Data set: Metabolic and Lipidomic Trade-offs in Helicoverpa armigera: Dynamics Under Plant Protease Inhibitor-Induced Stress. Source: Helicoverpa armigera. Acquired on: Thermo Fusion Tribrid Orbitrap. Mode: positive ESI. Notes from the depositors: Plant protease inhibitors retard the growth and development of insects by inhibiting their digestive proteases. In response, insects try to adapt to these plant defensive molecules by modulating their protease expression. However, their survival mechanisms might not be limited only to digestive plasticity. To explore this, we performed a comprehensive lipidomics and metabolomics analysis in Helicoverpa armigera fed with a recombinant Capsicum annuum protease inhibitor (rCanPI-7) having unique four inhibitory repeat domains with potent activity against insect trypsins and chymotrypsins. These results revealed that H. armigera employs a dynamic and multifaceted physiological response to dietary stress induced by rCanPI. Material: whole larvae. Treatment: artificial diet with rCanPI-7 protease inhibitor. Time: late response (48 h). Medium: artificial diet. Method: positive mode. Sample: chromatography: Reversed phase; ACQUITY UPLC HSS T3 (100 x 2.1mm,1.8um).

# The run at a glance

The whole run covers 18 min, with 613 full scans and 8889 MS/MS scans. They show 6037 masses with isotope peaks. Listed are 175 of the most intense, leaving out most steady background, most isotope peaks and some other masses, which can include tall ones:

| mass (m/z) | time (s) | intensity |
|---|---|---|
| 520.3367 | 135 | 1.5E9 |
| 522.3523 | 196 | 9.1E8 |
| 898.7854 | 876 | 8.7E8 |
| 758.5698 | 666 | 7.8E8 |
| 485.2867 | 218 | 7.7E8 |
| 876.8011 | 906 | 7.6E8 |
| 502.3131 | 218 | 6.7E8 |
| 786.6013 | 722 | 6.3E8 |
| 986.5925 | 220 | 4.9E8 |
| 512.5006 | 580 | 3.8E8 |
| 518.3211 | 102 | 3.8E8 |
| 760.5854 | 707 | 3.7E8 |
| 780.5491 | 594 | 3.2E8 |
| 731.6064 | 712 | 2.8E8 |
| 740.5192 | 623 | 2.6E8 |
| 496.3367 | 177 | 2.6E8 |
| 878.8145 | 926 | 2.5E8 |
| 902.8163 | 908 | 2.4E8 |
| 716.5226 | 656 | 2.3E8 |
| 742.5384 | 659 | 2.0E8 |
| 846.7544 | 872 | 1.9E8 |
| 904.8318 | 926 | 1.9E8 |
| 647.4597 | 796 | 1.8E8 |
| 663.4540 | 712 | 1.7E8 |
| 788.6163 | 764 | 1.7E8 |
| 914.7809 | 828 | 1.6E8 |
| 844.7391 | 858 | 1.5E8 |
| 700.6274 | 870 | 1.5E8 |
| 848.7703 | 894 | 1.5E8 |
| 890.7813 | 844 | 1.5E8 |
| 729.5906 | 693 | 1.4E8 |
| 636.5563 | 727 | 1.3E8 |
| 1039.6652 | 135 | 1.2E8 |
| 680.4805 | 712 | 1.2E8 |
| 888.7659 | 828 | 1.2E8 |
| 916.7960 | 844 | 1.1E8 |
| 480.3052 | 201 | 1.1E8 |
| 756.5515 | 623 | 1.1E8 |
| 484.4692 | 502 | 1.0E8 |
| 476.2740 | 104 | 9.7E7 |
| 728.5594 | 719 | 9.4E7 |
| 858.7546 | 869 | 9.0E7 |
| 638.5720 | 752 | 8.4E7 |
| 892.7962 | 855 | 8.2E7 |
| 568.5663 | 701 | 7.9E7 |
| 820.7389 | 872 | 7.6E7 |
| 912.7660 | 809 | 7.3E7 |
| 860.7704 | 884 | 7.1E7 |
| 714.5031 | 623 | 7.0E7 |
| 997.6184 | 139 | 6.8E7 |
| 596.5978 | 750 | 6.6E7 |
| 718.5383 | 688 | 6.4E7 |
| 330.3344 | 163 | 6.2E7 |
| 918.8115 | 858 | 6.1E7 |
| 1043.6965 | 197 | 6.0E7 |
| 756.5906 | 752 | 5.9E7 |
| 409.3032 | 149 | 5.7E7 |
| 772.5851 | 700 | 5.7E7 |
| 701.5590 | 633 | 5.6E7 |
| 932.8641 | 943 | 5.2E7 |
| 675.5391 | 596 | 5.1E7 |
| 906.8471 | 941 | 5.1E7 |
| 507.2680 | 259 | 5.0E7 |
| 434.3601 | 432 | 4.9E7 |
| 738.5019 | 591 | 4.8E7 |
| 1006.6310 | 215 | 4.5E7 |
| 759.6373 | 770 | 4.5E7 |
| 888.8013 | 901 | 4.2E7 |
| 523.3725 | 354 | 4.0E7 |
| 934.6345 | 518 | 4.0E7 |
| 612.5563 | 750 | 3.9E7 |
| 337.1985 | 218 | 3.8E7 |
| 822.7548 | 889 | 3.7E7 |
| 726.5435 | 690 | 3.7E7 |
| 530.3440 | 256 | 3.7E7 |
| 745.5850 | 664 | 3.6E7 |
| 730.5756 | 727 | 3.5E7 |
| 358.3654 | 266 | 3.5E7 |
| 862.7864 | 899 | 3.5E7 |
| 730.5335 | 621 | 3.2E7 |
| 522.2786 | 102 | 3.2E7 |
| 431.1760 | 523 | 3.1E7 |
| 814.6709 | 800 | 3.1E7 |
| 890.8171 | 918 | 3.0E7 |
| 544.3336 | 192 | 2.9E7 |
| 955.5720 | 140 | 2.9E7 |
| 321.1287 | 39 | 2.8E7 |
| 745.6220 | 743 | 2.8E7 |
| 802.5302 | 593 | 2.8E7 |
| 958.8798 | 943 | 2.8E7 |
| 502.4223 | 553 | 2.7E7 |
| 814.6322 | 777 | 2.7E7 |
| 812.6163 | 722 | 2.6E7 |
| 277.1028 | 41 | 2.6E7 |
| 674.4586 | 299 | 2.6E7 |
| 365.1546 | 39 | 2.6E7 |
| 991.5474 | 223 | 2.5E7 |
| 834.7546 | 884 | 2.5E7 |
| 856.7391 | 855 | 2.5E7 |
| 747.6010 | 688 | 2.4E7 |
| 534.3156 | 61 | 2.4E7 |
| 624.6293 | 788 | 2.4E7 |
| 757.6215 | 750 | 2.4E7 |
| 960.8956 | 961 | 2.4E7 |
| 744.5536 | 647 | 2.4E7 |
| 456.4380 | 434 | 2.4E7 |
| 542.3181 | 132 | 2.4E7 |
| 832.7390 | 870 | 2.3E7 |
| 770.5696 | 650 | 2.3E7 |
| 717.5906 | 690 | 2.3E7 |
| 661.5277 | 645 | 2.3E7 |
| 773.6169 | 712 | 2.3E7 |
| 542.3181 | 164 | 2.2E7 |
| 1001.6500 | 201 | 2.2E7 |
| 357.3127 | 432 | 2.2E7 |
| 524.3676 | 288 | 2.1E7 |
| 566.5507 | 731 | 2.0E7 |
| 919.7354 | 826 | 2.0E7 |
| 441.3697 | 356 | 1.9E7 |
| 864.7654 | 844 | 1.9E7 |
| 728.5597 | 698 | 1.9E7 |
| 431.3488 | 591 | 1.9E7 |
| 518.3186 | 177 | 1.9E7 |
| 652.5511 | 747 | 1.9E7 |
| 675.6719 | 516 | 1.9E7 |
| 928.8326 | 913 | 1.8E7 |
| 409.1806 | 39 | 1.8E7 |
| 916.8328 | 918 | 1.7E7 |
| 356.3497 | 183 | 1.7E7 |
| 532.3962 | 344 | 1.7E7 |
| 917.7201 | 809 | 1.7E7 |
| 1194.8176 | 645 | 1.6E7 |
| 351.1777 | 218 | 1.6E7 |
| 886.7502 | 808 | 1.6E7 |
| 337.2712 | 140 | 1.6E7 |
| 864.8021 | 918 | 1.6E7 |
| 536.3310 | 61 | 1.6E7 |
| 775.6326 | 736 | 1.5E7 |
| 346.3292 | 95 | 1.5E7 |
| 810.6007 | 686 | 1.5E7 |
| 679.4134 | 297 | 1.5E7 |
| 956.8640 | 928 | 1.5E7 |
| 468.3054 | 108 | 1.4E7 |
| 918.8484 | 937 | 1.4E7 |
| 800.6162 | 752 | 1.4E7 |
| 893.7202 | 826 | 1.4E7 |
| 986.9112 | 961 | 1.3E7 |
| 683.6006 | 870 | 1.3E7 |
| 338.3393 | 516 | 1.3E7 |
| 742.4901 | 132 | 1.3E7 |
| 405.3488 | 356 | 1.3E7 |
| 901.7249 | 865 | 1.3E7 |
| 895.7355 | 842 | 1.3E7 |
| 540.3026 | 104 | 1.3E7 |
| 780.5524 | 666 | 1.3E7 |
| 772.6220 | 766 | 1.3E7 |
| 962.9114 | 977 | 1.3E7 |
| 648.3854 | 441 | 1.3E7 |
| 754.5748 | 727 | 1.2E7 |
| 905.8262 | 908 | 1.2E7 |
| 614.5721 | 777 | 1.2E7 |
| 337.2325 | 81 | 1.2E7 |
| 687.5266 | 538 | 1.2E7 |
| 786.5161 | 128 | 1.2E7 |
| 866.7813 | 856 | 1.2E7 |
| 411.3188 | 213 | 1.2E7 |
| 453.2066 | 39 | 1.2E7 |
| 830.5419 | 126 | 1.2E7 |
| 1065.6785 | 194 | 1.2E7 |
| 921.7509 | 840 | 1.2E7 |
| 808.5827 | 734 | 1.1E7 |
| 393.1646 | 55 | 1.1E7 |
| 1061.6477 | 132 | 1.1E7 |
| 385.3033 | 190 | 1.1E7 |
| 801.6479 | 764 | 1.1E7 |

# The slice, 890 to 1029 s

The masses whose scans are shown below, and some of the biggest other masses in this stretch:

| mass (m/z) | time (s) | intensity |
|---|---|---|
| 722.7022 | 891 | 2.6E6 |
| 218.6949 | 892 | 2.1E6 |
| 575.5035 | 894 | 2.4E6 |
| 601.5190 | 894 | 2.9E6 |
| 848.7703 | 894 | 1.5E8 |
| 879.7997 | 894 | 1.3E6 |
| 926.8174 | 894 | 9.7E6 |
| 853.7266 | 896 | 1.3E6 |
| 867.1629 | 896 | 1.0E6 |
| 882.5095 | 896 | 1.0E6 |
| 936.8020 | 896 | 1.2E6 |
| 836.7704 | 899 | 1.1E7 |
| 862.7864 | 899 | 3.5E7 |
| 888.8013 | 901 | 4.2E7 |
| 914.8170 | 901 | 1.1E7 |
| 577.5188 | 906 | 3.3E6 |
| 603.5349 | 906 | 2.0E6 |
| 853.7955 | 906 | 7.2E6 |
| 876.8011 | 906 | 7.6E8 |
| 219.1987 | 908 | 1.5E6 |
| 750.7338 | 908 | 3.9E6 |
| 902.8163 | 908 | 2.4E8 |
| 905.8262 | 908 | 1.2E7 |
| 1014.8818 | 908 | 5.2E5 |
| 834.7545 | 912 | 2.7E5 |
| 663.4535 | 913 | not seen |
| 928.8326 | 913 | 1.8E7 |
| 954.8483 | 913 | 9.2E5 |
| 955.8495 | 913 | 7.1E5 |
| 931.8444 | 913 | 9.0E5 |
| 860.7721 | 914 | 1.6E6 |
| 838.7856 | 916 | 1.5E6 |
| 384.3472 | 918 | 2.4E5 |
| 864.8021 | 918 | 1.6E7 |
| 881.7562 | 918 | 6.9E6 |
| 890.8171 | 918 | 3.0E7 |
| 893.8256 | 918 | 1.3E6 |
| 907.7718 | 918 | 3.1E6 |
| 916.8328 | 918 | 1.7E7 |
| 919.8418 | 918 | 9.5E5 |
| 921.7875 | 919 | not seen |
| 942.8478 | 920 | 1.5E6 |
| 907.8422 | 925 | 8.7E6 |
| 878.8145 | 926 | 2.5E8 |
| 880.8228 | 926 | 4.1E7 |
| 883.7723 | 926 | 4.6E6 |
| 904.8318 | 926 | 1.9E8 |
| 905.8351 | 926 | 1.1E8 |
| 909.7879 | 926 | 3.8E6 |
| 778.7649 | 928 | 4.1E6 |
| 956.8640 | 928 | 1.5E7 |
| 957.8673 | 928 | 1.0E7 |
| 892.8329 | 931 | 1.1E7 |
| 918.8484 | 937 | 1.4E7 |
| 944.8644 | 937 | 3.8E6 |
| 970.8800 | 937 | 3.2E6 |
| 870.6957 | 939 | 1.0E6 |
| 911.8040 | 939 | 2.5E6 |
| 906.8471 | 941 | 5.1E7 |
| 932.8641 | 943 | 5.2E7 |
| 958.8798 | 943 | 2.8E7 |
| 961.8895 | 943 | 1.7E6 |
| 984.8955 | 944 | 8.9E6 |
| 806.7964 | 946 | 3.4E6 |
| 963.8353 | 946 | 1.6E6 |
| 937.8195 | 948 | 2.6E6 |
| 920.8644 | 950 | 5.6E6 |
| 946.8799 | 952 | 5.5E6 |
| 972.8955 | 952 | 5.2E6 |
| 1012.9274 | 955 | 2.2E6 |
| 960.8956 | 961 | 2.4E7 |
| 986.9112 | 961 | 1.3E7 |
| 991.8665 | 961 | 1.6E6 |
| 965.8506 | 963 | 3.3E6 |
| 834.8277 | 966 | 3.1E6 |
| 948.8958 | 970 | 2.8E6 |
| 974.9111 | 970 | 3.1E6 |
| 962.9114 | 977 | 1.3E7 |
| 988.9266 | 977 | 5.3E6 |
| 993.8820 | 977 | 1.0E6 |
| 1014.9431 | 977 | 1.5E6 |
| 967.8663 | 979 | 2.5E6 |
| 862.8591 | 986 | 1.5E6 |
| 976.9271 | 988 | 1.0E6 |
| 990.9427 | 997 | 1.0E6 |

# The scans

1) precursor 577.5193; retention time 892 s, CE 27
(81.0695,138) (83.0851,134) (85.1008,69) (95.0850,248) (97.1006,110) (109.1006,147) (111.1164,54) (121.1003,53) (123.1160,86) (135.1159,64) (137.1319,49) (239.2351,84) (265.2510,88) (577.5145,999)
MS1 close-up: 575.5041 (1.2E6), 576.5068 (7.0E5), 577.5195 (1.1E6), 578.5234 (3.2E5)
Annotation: Composition C37H69O4+; not identified further. Confidence 1.00.
Fragment ions: 577.5145 C37H69O4+ (precursor); 265.2510 C18H33O+; 239.2351 C16H31O+; 137.1319 C10H17+; 135.1159 C10H15+; 123.1160 C9H15+; 121.1003 C9H13+; 111.1164 C8H15+; 109.1006 C8H13+; 97.1006 C7H13+; 95.0850 C7H11+; 85.1008 C6H13+; 83.0851 C6H11+; 81.0695 C6H9+

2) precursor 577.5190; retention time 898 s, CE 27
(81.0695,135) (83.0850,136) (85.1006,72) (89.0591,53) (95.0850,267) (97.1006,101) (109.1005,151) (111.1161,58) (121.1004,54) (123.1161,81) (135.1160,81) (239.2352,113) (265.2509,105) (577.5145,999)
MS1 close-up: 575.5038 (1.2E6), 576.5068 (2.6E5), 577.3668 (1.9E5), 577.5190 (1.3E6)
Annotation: Composition C37H69O4+; not identified further. Confidence 1.00. Likely class: Glycerolipids.
Fragment ions: 577.5145 C37H69O4+ (precursor); 265.2509 C18H33O+; 239.2352 C16H31O+; 135.1160 C10H15+; 123.1161 C9H15+; 121.1004 C9H13+; 111.1161 C8H15+; 109.1005 C8H13+; 97.1006 C7H13+; 95.0850 C7H11+; 85.1006 C6H13+; 83.0850 C6H11+; 81.0695 C6H9+

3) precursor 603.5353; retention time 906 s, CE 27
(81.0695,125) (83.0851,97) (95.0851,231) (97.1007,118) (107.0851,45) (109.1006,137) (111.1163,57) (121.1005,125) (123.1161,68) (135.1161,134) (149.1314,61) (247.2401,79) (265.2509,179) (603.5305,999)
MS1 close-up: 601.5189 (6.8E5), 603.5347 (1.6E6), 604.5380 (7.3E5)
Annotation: Composition C39H71O4+; not identified further. Confidence 1.00. Likely class: Glycerolipids.
Fragment ions: 603.5305 C39H71O4+ (precursor); 265.2509 C18H33O+; 247.2401 C18H31+; 149.1314 C11H17+; 135.1161 C10H15+; 123.1161 C9H15+; 121.1005 C9H13+; 111.1163 C8H15+; 109.1006 C8H13+; 107.0851 C8H11+; 97.1007 C7H13+; 95.0851 C7H11+; 83.0851 C6H11+; 81.0695 C6H9+

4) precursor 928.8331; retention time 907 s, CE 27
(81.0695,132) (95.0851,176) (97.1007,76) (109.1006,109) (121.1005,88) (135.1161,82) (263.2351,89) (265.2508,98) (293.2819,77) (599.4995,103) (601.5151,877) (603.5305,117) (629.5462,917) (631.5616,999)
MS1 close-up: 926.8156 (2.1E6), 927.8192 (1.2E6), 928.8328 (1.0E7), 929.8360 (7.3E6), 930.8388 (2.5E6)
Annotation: triacylglycerol; TG 56:4; C59H106O6; [M+NH4]+.
Fragment ions: 631.5616 C41H75O4+; 629.5462 C41H73O4+; 603.5305 C39H71O4+; 601.5151 C39H69O4+; 599.4995 C39H67O4+; 293.2819 C20H37O+; 265.2508 C18H33O+; 263.2351 C18H31O+; 135.1161 C10H15+; 121.1005 C9H13+; 109.1006 C8H13+; 97.1007 C7H13+; 95.0851 C7H11+; 81.0695 C6H9+

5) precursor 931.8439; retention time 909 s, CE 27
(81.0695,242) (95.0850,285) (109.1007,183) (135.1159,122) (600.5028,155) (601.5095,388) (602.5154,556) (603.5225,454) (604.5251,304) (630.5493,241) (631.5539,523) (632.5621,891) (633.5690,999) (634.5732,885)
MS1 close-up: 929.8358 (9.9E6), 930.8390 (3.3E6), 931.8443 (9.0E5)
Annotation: Composition C58H111N2O6+; not identified further. This ion alone may not settle the call. Confidence 0.98.
Fragment ions: 634.5732 C40H76NO4+; 633.5690 C40H75NO4+•; 631.5539 C40H73NO4+•; 604.5251 C38H70NO4+; 603.5225 C38H69NO4+•; 601.5095 C34H69N2O6+; 135.1159 C10H15+; 109.1007 C8H13+; 95.0850 C7H11+; 81.0695 C6H9+

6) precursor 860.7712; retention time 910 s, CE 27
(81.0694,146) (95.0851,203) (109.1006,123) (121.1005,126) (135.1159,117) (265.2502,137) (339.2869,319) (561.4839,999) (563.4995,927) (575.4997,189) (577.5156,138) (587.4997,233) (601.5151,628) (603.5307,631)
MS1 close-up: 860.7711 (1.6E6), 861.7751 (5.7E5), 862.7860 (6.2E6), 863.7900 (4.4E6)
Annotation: [M+NH4]+ of TG 51:3, C54H98O6 (rule-based lipid annotation).
Fragment ions: 603.5307 C39H71O4+; 601.5151 C39H69O4+; 587.4997 C38H67O4+; 577.5156 C37H69O4+; 575.4997 C37H67O4+; 563.4995 C36H67O4+; 561.4839 C36H65O4+; 339.2869 C21H39O3+; 265.2502 C18H33O+; 135.1159 C10H15+; 121.1005 C9H13+; 109.1006 C8H13+; 95.0851 C7H11+; 81.0694 C6H9+

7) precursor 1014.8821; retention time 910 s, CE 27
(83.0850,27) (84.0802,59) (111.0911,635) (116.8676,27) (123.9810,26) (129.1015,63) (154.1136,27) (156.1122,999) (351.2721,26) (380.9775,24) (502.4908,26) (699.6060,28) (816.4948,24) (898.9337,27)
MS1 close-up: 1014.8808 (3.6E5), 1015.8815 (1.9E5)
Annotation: Low-mass fragments fit 111.0911 C6H11N2+, 84.0802 C5H10N+.

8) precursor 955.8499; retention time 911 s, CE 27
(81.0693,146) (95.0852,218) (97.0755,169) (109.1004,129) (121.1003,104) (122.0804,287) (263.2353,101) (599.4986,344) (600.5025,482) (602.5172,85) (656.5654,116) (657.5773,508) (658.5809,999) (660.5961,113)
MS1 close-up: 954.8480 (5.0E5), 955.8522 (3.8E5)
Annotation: Composition C60H111N2O6+; not identified further. This ion alone may not settle the call. Confidence 0.91.
Fragment ions: 263.2353 C18H31O+; 122.0804 C4H12NO3+; 121.1003 C9H13+; 109.1004 C8H13+; 97.0755 C5H9N2+; 95.0852 C7H11+; 81.0693 C6H9+

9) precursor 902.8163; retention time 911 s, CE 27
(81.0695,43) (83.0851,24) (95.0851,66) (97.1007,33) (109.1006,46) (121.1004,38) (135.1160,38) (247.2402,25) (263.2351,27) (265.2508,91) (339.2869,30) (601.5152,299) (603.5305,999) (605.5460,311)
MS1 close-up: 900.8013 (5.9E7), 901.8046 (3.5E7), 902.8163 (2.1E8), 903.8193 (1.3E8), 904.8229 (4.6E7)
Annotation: triacylglycerol; TG 54:3; C57H104O6; [M+NH4]+.
Fragment ions: 605.5460 C39H73O4+; 603.5305 C39H71O4+; 601.5152 C39H69O4+; 265.2508 C18H33O+; 109.1006 C8H13+; 95.0851 C7H11+; 81.0695 C6H9+

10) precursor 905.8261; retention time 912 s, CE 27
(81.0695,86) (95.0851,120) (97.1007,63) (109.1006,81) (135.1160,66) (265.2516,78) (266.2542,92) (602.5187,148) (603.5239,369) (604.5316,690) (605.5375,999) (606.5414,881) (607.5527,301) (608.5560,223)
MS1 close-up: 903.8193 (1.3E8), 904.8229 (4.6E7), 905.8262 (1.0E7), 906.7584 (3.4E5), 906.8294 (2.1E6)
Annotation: Composition C56H109N2O6+; not identified further. This ion alone may not settle the call. Confidence 0.96.
Fragment ions: 608.5560 C38H74NO4+; 606.5414 C38H72NO4+; 605.5375 C38H71NO4+•; 603.5239 C34H71N2O6+; 265.2516 C18H33O+; 135.1160 C10H15+; 109.1006 C8H13+; 97.1007 C7H13+; 95.0851 C7H11+; 81.0695 C6H9+

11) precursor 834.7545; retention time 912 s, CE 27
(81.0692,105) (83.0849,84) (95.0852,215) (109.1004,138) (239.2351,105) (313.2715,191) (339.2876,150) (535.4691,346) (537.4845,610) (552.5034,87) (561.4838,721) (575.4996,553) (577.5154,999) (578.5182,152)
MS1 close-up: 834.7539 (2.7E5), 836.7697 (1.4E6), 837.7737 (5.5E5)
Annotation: Lipid: TG 49:2 (C52H96O6, [M+NH4]+).
Fragment ions: 577.5154 C37H69O4+; 575.4996 C37H67O4+; 561.4838 C36H65O4+; 537.4845 C34H65O4+; 535.4691 C34H63O4+; 339.2876 C21H39O3+; 313.2715 C19H37O3+; 239.2351 C16H31O+; 109.1004 C8H13+; 95.0852 C7H11+; 83.0849 C6H11+; 81.0692 C6H9+

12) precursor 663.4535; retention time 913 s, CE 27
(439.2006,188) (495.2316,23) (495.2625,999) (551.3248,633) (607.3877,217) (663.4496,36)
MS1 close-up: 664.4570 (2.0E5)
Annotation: Putatively Tris(2,4-di-tert-butylphenyl)phosphate (C42H63O4P, [M+H]+): CC(C)(C)c1ccc(OP(=O)(Oc2ccc(C(C)(C)C)cc2C(C)(C)C)Oc2ccc(C(C)(C)C)cc2C(C)(C)C)c(C(C)(C)C)c1.
Fragment ions: 663.4496 C42H64O4P+ (precursor); 607.3877 C38H56O4P+ (C4H8 lost); 551.3248 C34H48O4P+ (C8H16 lost); 495.2625 C30H40O4P+ (C12H24 lost); 439.2006 C26H32O4P+

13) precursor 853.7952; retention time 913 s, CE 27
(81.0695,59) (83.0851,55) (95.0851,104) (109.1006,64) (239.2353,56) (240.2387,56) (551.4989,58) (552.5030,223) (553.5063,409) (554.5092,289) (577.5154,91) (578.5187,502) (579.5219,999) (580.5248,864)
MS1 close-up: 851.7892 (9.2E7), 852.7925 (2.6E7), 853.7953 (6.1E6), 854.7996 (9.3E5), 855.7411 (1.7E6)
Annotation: Composition C52H105N2O6+; not identified further. This ion alone may not settle the call. Confidence 0.98.
Fragment ions: 580.5248 C36H70NO4+; 577.5154 C32H69N2O6+; 554.5092 C34H68NO4+; 551.4989 C35H67O4+; 239.2353 C16H31O+; 109.1006 C8H13+; 95.0851 C7H11+; 83.0851 C6H11+; 81.0695 C6H9+

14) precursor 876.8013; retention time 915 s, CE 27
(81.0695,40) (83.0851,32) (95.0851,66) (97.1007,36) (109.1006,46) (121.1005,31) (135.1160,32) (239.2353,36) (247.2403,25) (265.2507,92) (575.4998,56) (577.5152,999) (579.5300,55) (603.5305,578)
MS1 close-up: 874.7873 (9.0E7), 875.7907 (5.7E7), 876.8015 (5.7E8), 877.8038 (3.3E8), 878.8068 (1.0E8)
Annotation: [M+NH4]+ of TG 52:2, C55H102O6 (rule-based lipid annotation). Sum composition; the individual chains are not resolved.
Fragment ions: 603.5305 C39H71O4+; 579.5300 C37H71O4+; 577.5152 C37H69O4+; 575.4998 C37H67O4+; 265.2507 C18H33O+; 109.1006 C8H13+; 95.0851 C7H11+

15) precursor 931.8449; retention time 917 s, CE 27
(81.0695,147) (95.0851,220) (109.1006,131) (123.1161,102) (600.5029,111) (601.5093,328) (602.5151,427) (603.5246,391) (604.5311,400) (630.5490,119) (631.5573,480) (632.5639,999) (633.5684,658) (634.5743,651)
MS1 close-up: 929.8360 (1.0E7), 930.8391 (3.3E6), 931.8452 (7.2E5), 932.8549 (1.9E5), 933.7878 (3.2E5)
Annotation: Composition C58H111N2O6+; not identified further. This ion alone may not settle the call. Confidence 0.98.
Fragment ions: 634.5743 C40H76NO4+; 633.5684 C40H75NO4+•; 631.5573 C36H75N2O6+; 603.5246 C34H71N2O6+; 601.5093 C34H69N2O6+; 123.1161 C9H15+; 109.1006 C8H13+; 95.0851 C7H11+; 81.0695 C6H9+

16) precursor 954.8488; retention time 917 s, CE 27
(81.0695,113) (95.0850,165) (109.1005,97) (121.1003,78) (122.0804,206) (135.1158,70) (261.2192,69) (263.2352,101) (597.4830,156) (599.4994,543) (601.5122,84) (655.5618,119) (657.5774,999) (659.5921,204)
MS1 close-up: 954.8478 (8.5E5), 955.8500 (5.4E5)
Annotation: Composition C61H112NO6+; not identified further. Confidence 1.00. Likely class: Glycerolipids.
Fragment ions: 659.5921 C43H79O4+; 657.5774 C43H77O4+; 655.5618 C43H75O4+; 601.5122 C39H69O4+; 599.4994 C39H67O4+; 597.4830 C39H65O4+; 263.2352 C18H31O+; 261.2192 C18H29O+; 135.1158 C10H15+; 121.1003 C9H13+; 109.1005 C8H13+; 95.0850 C7H11+; 81.0695 C6H9+

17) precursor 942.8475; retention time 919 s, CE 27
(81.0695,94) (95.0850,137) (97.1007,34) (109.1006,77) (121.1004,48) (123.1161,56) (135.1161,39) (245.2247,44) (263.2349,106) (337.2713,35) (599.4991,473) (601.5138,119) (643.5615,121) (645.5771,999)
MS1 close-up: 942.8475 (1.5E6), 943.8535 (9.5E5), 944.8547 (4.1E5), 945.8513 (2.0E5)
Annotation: triacylglycerol; TG 57:4; C60H108O6; [M+NH4]+.
Fragment ions: 645.5771 C42H77O4+; 643.5615 C42H75O4+; 601.5138 C39H69O4+; 599.4991 C39H67O4+; 263.2349 C18H31O+; 245.2247 C18H29+; 123.1161 C9H15+; 121.1004 C9H13+; 109.1006 C8H13+; 95.0850 C7H11+; 81.0695 C6H9+

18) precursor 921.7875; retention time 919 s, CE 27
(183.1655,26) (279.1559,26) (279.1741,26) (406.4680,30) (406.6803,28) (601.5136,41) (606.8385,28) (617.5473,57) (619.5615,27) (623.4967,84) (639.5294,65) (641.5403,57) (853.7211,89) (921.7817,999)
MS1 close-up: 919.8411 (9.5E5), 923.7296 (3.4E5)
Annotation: Tentative composition C58H106NaO6+.
Fragment ions: 921.7817 C58H106NaO6+ (precursor); 853.7211 C53H98NaO6+ (C5H8 lost); 641.5403 C40H74NaO4+; 623.4967 C39H68NaO4+; 279.1741 C20H23O+

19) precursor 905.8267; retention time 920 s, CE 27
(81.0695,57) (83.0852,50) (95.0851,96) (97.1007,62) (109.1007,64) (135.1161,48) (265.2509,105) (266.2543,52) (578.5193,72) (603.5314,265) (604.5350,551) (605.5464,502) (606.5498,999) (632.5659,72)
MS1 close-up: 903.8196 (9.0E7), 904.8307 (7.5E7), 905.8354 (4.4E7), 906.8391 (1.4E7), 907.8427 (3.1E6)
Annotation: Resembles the [M+NH4]+ spectrum of TG 52:2 (m/z 876.8015); the precursor differs by +CH3N. 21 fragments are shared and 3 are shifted. So [M+NH4]+ of C56H105NO6. Treat the relationship as a lead only.
Fragment ions: 603.5314 C39H71O4+; 265.2509 C18H33O+; 135.1161 C10H15+; 109.1007 C8H13+; 97.1007 C7H13+; 95.0851 C7H11+

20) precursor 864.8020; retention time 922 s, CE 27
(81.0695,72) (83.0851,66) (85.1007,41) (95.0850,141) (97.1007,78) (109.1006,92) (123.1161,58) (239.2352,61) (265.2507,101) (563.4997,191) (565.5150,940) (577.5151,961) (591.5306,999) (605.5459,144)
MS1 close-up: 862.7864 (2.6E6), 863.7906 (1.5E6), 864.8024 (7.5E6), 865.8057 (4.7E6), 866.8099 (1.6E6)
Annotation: Level 3: TG 51:1 | C54H102O6 | [M+NH4]+.
Fragment ions: 605.5459 C39H73O4+; 591.5306 C38H71O4+; 577.5151 C37H69O4+; 565.5150 C36H69O4+; 563.4997 C36H67O4+; 265.2507 C18H33O+; 239.2352 C16H31O+; 123.1161 C9H15+; 109.1006 C8H13+; 97.1007 C7H13+; 95.0850 C7H11+; 85.1007 C6H13+; 83.0851 C6H11+; 81.0695 C6H9+

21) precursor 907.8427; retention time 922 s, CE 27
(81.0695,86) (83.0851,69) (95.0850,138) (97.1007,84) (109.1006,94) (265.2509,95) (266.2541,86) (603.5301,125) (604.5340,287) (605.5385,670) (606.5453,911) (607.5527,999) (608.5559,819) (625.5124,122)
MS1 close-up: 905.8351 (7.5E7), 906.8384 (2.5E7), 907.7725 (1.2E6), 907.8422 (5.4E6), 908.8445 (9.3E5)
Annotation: Composition C56H111N2O6+; not identified further. This ion alone may not settle the call. Confidence 0.98.
Fragment ions: 625.5124 C36H69N2O6+; 608.5559 C38H74NO4+; 606.5453 C38H72NO4+; 603.5301 C34H71N2O6+; 265.2509 C18H33O+; 109.1006 C8H13+; 97.1007 C7H13+; 95.0850 C7H11+; 83.0851 C6H11+; 81.0695 C6H9+

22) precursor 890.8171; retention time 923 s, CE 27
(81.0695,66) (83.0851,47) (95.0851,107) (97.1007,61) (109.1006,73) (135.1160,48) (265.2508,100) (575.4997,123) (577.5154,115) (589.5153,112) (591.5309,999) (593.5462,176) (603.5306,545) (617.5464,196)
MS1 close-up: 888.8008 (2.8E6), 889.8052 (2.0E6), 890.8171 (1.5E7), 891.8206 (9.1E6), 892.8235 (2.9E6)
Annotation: triacylglycerol; TG 53:2; C56H104O6; [M+NH4]+. Sum composition; the individual chains are not resolved.
Fragment ions: 617.5464 C40H73O4+; 603.5306 C39H71O4+; 593.5462 C38H73O4+; 591.5309 C38H71O4+; 589.5153 C38H69O4+; 577.5154 C37H69O4+; 575.4997 C37H67O4+; 265.2508 C18H33O+; 135.1160 C10H15+; 109.1006 C8H13+; 97.1007 C7H13+; 95.0851 C7H11+; 83.0851 C6H11+; 81.0695 C6H9+

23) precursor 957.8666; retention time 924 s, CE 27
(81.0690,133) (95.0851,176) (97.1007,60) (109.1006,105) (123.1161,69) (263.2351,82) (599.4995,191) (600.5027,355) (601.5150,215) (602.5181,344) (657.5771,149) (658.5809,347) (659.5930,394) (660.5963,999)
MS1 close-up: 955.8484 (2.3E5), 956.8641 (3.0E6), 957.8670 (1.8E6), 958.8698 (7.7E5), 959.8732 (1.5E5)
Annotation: Composition C61H114NO6+; not identified further. The selected precursor is its M+1 isotope peak.

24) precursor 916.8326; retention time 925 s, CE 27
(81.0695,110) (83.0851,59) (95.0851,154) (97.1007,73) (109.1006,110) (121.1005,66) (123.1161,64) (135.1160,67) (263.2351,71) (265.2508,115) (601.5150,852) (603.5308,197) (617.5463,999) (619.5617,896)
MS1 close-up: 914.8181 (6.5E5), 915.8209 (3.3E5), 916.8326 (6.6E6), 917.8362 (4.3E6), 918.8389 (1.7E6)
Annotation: Level 3: TG 55:3 | C58H106O6 | [M+NH4]+.
Fragment ions: 619.5617 C40H75O4+; 617.5463 C40H73O4+; 603.5308 C39H71O4+; 601.5150 C39H69O4+; 265.2508 C18H33O+; 263.2351 C18H31O+; 135.1160 C10H15+; 123.1161 C9H15+; 121.1005 C9H13+; 109.1006 C8H13+; 97.1007 C7H13+; 95.0851 C7H11+; 83.0851 C6H11+; 81.0695 C6H9+

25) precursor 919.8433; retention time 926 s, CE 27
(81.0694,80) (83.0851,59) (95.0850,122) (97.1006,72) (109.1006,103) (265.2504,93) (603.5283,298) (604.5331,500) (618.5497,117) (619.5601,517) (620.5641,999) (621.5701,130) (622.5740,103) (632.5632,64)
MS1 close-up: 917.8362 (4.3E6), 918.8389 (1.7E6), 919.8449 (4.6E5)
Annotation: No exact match. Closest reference: TG 53:2 ([M+NH4]+ 890.8171), shifted by +29.0265 (+CH3N). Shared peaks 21, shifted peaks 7. Formula C57H107NO6, [M+NH4]+. The formula is firmer than the structure.
Fragment ions: 622.5740 C39H76NO4+; 265.2504 C18H33O+; 109.1006 C8H13+; 97.1006 C7H13+; 95.0850 C7H11+

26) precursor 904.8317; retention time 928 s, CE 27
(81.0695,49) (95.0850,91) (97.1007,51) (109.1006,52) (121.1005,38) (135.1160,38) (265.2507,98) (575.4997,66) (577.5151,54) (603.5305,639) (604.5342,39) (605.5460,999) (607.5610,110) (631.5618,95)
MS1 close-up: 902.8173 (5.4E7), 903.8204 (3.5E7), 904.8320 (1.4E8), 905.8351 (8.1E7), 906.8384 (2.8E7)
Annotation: Level 3: TG 54:2 | C57H106O6 | [M+NH4]+.
Fragment ions: 631.5618 C41H75O4+; 607.5610 C39H75O4+; 605.5460 C39H73O4+; 603.5305 C39H71O4+; 577.5151 C37H69O4+; 575.4997 C37H67O4+; 265.2507 C18H33O+; 109.1006 C8H13+; 97.1007 C7H13+; 95.0850 C7H11+; 81.0695 C6H9+

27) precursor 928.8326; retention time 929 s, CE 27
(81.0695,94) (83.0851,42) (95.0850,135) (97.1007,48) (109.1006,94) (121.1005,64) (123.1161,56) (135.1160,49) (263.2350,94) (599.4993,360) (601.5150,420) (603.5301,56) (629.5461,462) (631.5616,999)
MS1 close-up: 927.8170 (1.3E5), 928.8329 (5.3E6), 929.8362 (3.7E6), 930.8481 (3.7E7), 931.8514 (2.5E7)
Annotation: Lipid: TG 56:4 (C59H106O6, [M+NH4]+).
Fragment ions: 631.5616 C41H75O4+; 629.5461 C41H73O4+; 603.5301 C39H71O4+; 601.5150 C39H69O4+; 599.4993 C39H67O4+; 263.2350 C18H31O+; 135.1160 C10H15+; 123.1161 C9H15+; 121.1005 C9H13+; 109.1006 C8H13+; 97.1007 C7H13+; 95.0850 C7H11+; 83.0851 C6H11+; 81.0695 C6H9+

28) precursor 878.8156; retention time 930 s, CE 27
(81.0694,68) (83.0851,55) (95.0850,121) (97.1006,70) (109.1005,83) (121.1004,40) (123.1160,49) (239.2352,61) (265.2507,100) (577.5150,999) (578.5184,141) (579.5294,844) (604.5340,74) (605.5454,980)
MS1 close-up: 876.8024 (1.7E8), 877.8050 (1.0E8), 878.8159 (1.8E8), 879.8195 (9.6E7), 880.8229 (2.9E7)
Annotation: [M+NH4]+ of TG 52:1, C55H104O6 (rule-based lipid annotation).
Fragment ions: 605.5454 C39H73O4+; 579.5294 C37H71O4+; 577.5150 C37H69O4+; 265.2507 C18H33O+; 239.2352 C16H31O+; 123.1160 C9H15+; 109.1005 C8H13+; 97.1006 C7H13+; 95.0850 C7H11+; 83.0851 C6H11+; 81.0694 C6H9+

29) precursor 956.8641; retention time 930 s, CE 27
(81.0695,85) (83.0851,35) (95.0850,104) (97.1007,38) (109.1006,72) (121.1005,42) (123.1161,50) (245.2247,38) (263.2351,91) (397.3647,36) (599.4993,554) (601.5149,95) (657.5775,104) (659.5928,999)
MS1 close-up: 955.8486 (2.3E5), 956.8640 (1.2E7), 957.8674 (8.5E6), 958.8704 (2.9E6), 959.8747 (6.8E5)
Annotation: [M+NH4]+ of TG 58:4, C61H110O6 (rule-based lipid annotation).
Fragment ions: 659.5928 C43H79O4+; 657.5775 C43H77O4+; 601.5149 C39H69O4+; 599.4993 C39H67O4+; 263.2351 C18H31O+; 123.1161 C9H15+; 121.1005 C9H13+; 109.1006 C8H13+; 95.0850 C7H11+; 81.0695 C6H9+

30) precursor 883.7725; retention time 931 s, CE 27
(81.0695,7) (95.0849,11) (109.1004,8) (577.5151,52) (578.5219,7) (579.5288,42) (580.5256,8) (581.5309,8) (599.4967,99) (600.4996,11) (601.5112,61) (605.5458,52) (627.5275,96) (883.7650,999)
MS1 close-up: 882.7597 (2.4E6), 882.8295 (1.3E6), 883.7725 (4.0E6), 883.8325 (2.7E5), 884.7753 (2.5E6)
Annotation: Comes out with scan 28, and together they fit one molecule, C55H104O6, as [M+NH4]+ there and [M+Na]+ here. So this ion is probably C55H104NaO6+.
Fragment ions: 883.7650 C55H104NaO6+ (precursor); 627.5275 C39H72NaO4+; 601.5112 C37H70NaO4+; 599.4967 C37H68NaO4+; 109.1004 C8H13+; 95.0849 C7H11+; 81.0695 C6H9+

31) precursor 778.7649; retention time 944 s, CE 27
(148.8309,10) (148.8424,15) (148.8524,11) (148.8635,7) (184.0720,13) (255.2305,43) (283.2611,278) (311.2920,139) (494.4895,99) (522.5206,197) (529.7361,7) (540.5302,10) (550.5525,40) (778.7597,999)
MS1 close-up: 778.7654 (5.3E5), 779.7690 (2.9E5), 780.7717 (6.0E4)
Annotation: Tentative composition C50H100NO4+. Confidence 0.53.
Fragment ions: 778.7597 C50H100NO4+ (precursor); 550.5525 C36H72NO2+; 522.5206 C34H68NO2+; 494.4895 C32H64NO2+; 311.2920 C20H39O2+; 283.2611 C18H35O2+; 255.2305 C16H31O2+

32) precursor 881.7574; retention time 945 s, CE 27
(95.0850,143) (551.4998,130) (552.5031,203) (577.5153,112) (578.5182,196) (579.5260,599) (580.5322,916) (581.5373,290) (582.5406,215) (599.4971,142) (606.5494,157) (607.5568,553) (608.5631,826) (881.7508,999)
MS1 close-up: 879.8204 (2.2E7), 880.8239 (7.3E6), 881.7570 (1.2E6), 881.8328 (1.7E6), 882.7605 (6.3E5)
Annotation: Composition C55H102NaO6+; not identified further. A better scan would help confirm this. The spectrum may be mixed.

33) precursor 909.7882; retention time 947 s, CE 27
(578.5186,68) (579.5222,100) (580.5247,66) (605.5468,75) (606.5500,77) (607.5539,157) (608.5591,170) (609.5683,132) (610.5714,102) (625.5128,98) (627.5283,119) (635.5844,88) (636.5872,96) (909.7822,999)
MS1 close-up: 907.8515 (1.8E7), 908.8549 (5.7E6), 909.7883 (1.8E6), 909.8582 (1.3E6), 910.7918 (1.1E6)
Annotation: This mass peaks at the same time as that of scan 26, and together they fit one molecule, C57H106O6, as [M+NH4]+ there and [M+Na]+ here. That would make the ion C57H106NaO6+.

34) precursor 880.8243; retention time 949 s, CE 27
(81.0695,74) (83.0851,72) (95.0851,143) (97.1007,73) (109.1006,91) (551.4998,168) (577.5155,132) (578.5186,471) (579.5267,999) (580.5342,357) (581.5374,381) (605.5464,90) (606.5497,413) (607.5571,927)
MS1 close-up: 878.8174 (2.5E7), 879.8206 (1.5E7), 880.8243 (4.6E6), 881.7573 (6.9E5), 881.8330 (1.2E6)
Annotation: Tentative composition C55H108NO6+. The selected precursor is its M+2 isotope peak.

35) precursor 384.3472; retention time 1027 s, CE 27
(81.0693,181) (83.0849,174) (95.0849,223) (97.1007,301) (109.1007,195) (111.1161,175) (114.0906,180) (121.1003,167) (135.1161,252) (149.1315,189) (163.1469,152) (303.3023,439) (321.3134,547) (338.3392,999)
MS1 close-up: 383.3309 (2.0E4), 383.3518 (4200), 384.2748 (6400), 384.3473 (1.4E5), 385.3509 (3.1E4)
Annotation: C23H46NO3+; most likely C23H45NO3 as [M+H]+. No structure assigned. Confidence 0.92.
Fragment ions: 338.3392 C22H44NO+ (CH2O2 lost); 321.3134 C22H41O+ (CH5NO2 lost); 303.3023 C22H39+; 163.1469 C12H19+; 149.1315 C11H17+; 135.1161 C10H15+; 121.1003 C9H13+; 114.0906 C6H12NO+; 111.1161 C8H15+; 109.1007 C8H13+; 97.1007 C7H13+; 95.0849 C7H11+; 83.0849 C6H11+; 81.0693 C6H9+

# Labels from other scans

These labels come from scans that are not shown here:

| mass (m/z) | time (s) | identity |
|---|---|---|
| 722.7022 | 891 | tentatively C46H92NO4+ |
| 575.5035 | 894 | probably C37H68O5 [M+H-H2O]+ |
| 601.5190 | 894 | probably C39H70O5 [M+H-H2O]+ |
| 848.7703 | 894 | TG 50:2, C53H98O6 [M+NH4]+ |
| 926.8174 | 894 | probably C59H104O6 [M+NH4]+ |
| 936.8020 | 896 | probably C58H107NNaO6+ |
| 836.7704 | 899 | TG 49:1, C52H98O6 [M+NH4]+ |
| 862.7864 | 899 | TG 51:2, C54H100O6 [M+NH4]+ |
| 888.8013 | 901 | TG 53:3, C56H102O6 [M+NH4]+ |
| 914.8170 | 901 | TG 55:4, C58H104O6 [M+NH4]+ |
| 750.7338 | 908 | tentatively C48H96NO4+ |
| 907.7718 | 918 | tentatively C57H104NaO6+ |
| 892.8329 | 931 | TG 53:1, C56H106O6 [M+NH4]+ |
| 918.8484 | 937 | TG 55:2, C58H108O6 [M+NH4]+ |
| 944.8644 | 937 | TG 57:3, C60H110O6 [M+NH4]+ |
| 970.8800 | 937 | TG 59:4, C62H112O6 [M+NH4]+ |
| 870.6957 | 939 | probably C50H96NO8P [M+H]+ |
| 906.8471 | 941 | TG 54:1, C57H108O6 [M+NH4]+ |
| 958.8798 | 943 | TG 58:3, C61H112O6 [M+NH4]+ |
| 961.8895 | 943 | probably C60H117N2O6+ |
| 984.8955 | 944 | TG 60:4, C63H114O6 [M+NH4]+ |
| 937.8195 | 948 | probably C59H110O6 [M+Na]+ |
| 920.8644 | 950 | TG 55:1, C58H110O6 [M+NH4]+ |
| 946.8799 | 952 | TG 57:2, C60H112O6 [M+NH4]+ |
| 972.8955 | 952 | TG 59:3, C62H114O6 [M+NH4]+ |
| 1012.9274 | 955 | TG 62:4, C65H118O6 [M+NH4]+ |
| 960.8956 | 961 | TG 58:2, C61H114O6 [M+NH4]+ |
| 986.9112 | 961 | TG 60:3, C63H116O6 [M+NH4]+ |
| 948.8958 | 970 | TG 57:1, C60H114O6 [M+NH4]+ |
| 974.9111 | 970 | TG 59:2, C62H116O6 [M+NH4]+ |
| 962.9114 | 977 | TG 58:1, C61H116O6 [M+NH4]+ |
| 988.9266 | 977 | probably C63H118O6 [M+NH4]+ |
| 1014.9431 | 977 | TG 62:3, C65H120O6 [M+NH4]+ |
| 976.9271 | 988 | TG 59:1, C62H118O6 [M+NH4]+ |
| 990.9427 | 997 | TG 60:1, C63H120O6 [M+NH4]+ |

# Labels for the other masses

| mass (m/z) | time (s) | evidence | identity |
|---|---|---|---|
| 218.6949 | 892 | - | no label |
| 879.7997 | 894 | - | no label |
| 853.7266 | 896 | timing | probably [M+Na]+ of the molecule that gives 848.7703 (TG 50:2) |
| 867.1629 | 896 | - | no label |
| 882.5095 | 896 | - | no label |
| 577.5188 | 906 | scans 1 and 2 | C37H69O4+ |
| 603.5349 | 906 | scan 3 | C39H71O4+ |
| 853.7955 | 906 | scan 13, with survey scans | probably an isotope peak of 850.7859, and not the ion that its scan alone suggests |
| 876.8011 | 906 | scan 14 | TG 52:2, C55H102O6 [M+NH4]+ |
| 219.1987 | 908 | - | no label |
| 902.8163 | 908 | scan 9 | TG 54:3, C57H104O6 [M+NH4]+ |
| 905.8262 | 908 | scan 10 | probably C56H109N2O6+ |
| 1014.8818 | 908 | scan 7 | no label |
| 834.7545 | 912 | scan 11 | TG 49:2, C52H96O6 [M+NH4]+ |
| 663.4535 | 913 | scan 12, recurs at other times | putatively Tris(2,4-di-tert-butylphenyl)phosphate, C42H63O4P [M+H]+, usually a lab contaminant (not in the survey scan, so doubtful) (perhaps background, or a peak's tail) |
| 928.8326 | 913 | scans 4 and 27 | TG 56:4, C59H106O6 [M+NH4]+ |
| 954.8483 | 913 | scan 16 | C61H112NO6+ |
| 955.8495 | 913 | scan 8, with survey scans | probably an isotope peak of 954.8483, and not the ion that its scan alone suggests |
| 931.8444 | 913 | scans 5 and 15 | probably C58H111N2O6+ |
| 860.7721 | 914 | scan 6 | TG 51:3, C54H98O6 [M+NH4]+ |
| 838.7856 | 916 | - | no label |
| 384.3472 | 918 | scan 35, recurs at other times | probably C23H45NO3 [M+H]+ (perhaps background, or a peak's tail) |
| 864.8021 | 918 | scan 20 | TG 51:1, C54H102O6 [M+NH4]+ |
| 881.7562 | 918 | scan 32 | probably C55H102NaO6+ (the spectrum may be mixed) |
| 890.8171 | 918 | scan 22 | TG 53:2, C56H104O6 [M+NH4]+ |
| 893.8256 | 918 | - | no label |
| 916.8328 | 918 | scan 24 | TG 55:3, C58H106O6 [M+NH4]+ |
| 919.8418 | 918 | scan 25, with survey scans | probably an isotope peak of 916.8328, and not the ion that its scan alone suggests |
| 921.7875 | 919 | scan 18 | tentatively C58H106NaO6+ (not in the survey scan, so doubtful) |
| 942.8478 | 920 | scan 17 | TG 57:4, C60H108O6 [M+NH4]+ |
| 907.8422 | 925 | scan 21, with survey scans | probably an isotope peak of 904.8318, and not the ion that its scan alone suggests |
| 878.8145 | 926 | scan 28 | TG 52:1, C55H104O6 [M+NH4]+ |
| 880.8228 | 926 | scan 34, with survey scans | probably an isotope peak of 878.8145 |
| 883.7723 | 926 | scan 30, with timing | probably [M+Na]+ of the molecule that gives 878.8145 (TG 52:1) |
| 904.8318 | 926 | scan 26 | TG 54:2, C57H106O6 [M+NH4]+ |
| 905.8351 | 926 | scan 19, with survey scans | probably an isotope peak of 904.8318, and not the ion that its scan alone suggests |
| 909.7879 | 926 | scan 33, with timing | probably [M+Na]+ of the molecule that gives 904.8318 (TG 54:2) |
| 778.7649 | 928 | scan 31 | tentatively C50H100NO4+ |
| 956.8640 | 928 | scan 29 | TG 58:4, C61H110O6 [M+NH4]+ |
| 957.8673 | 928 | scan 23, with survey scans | probably an isotope peak of 956.8640 |
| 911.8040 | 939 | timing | probably [M+Na]+ of the molecule that gives 906.8471 (TG 54:1) |
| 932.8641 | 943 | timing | probably [M+NH4]+ of the molecule that gives 937.8195 (C59H110O6) |
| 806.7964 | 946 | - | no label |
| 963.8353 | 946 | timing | probably [M+Na]+ of the molecule that gives 958.8798 (TG 58:3) |
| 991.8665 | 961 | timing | probably [M+Na]+ of the molecule that gives 986.9112 (TG 60:3) |
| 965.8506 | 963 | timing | probably [M+Na]+ of the molecule that gives 960.8956 (TG 58:2) |
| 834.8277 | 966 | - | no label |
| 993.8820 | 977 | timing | probably [M+Na]+ of the molecule that gives 988.9266 (C63H118O6) |
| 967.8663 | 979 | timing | probably [M+Na]+ of the molecule that gives 962.9114 (TG 58:1) |
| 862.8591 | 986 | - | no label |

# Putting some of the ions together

- At 894 s, 2 masses probably come from one molecule, TG 50:2 (C53H98O6): 848.7703 [M+NH4]+ and 853.7266 [M+Na]+.
- At 926 s, 2 masses probably come from one molecule, TG 52:1 (C55H104O6): 878.8145 [M+NH4]+ and 883.7723 [M+Na]+.
- At 926 s, 2 masses probably come from one molecule, TG 54:2 (C57H106O6): 904.8318 [M+NH4]+ and 909.7879 [M+Na]+.
- At 941 s, 2 masses probably come from one molecule, TG 54:1 (C57H108O6): 906.8471 [M+NH4]+ and 911.8040 [M+Na]+.
- At 943 s, 2 masses probably come from one molecule, TG 58:3 (C61H112O6): 958.8798 [M+NH4]+ and 963.8353 [M+Na]+.
- At 948 s, 2 masses probably come from one molecule, C59H110O6: 937.8195 [M+Na]+ and 932.8641 [M+NH4]+.
- At 961 s, 2 masses probably come from one molecule, TG 58:2 (C61H114O6): 960.8956 [M+NH4]+ and 965.8506 [M+Na]+.
- At 961 s, 2 masses probably come from one molecule, TG 60:3 (C63H116O6): 986.9112 [M+NH4]+ and 991.8665 [M+Na]+.
- At 977 s, 2 masses probably come from one molecule, TG 58:1 (C61H116O6): 962.9114 [M+NH4]+ and 967.8663 [M+Na]+.
- At 977 s, 2 masses probably come from one molecule, C63H118O6: 988.9266 [M+NH4]+ and 993.8820 [M+Na]+.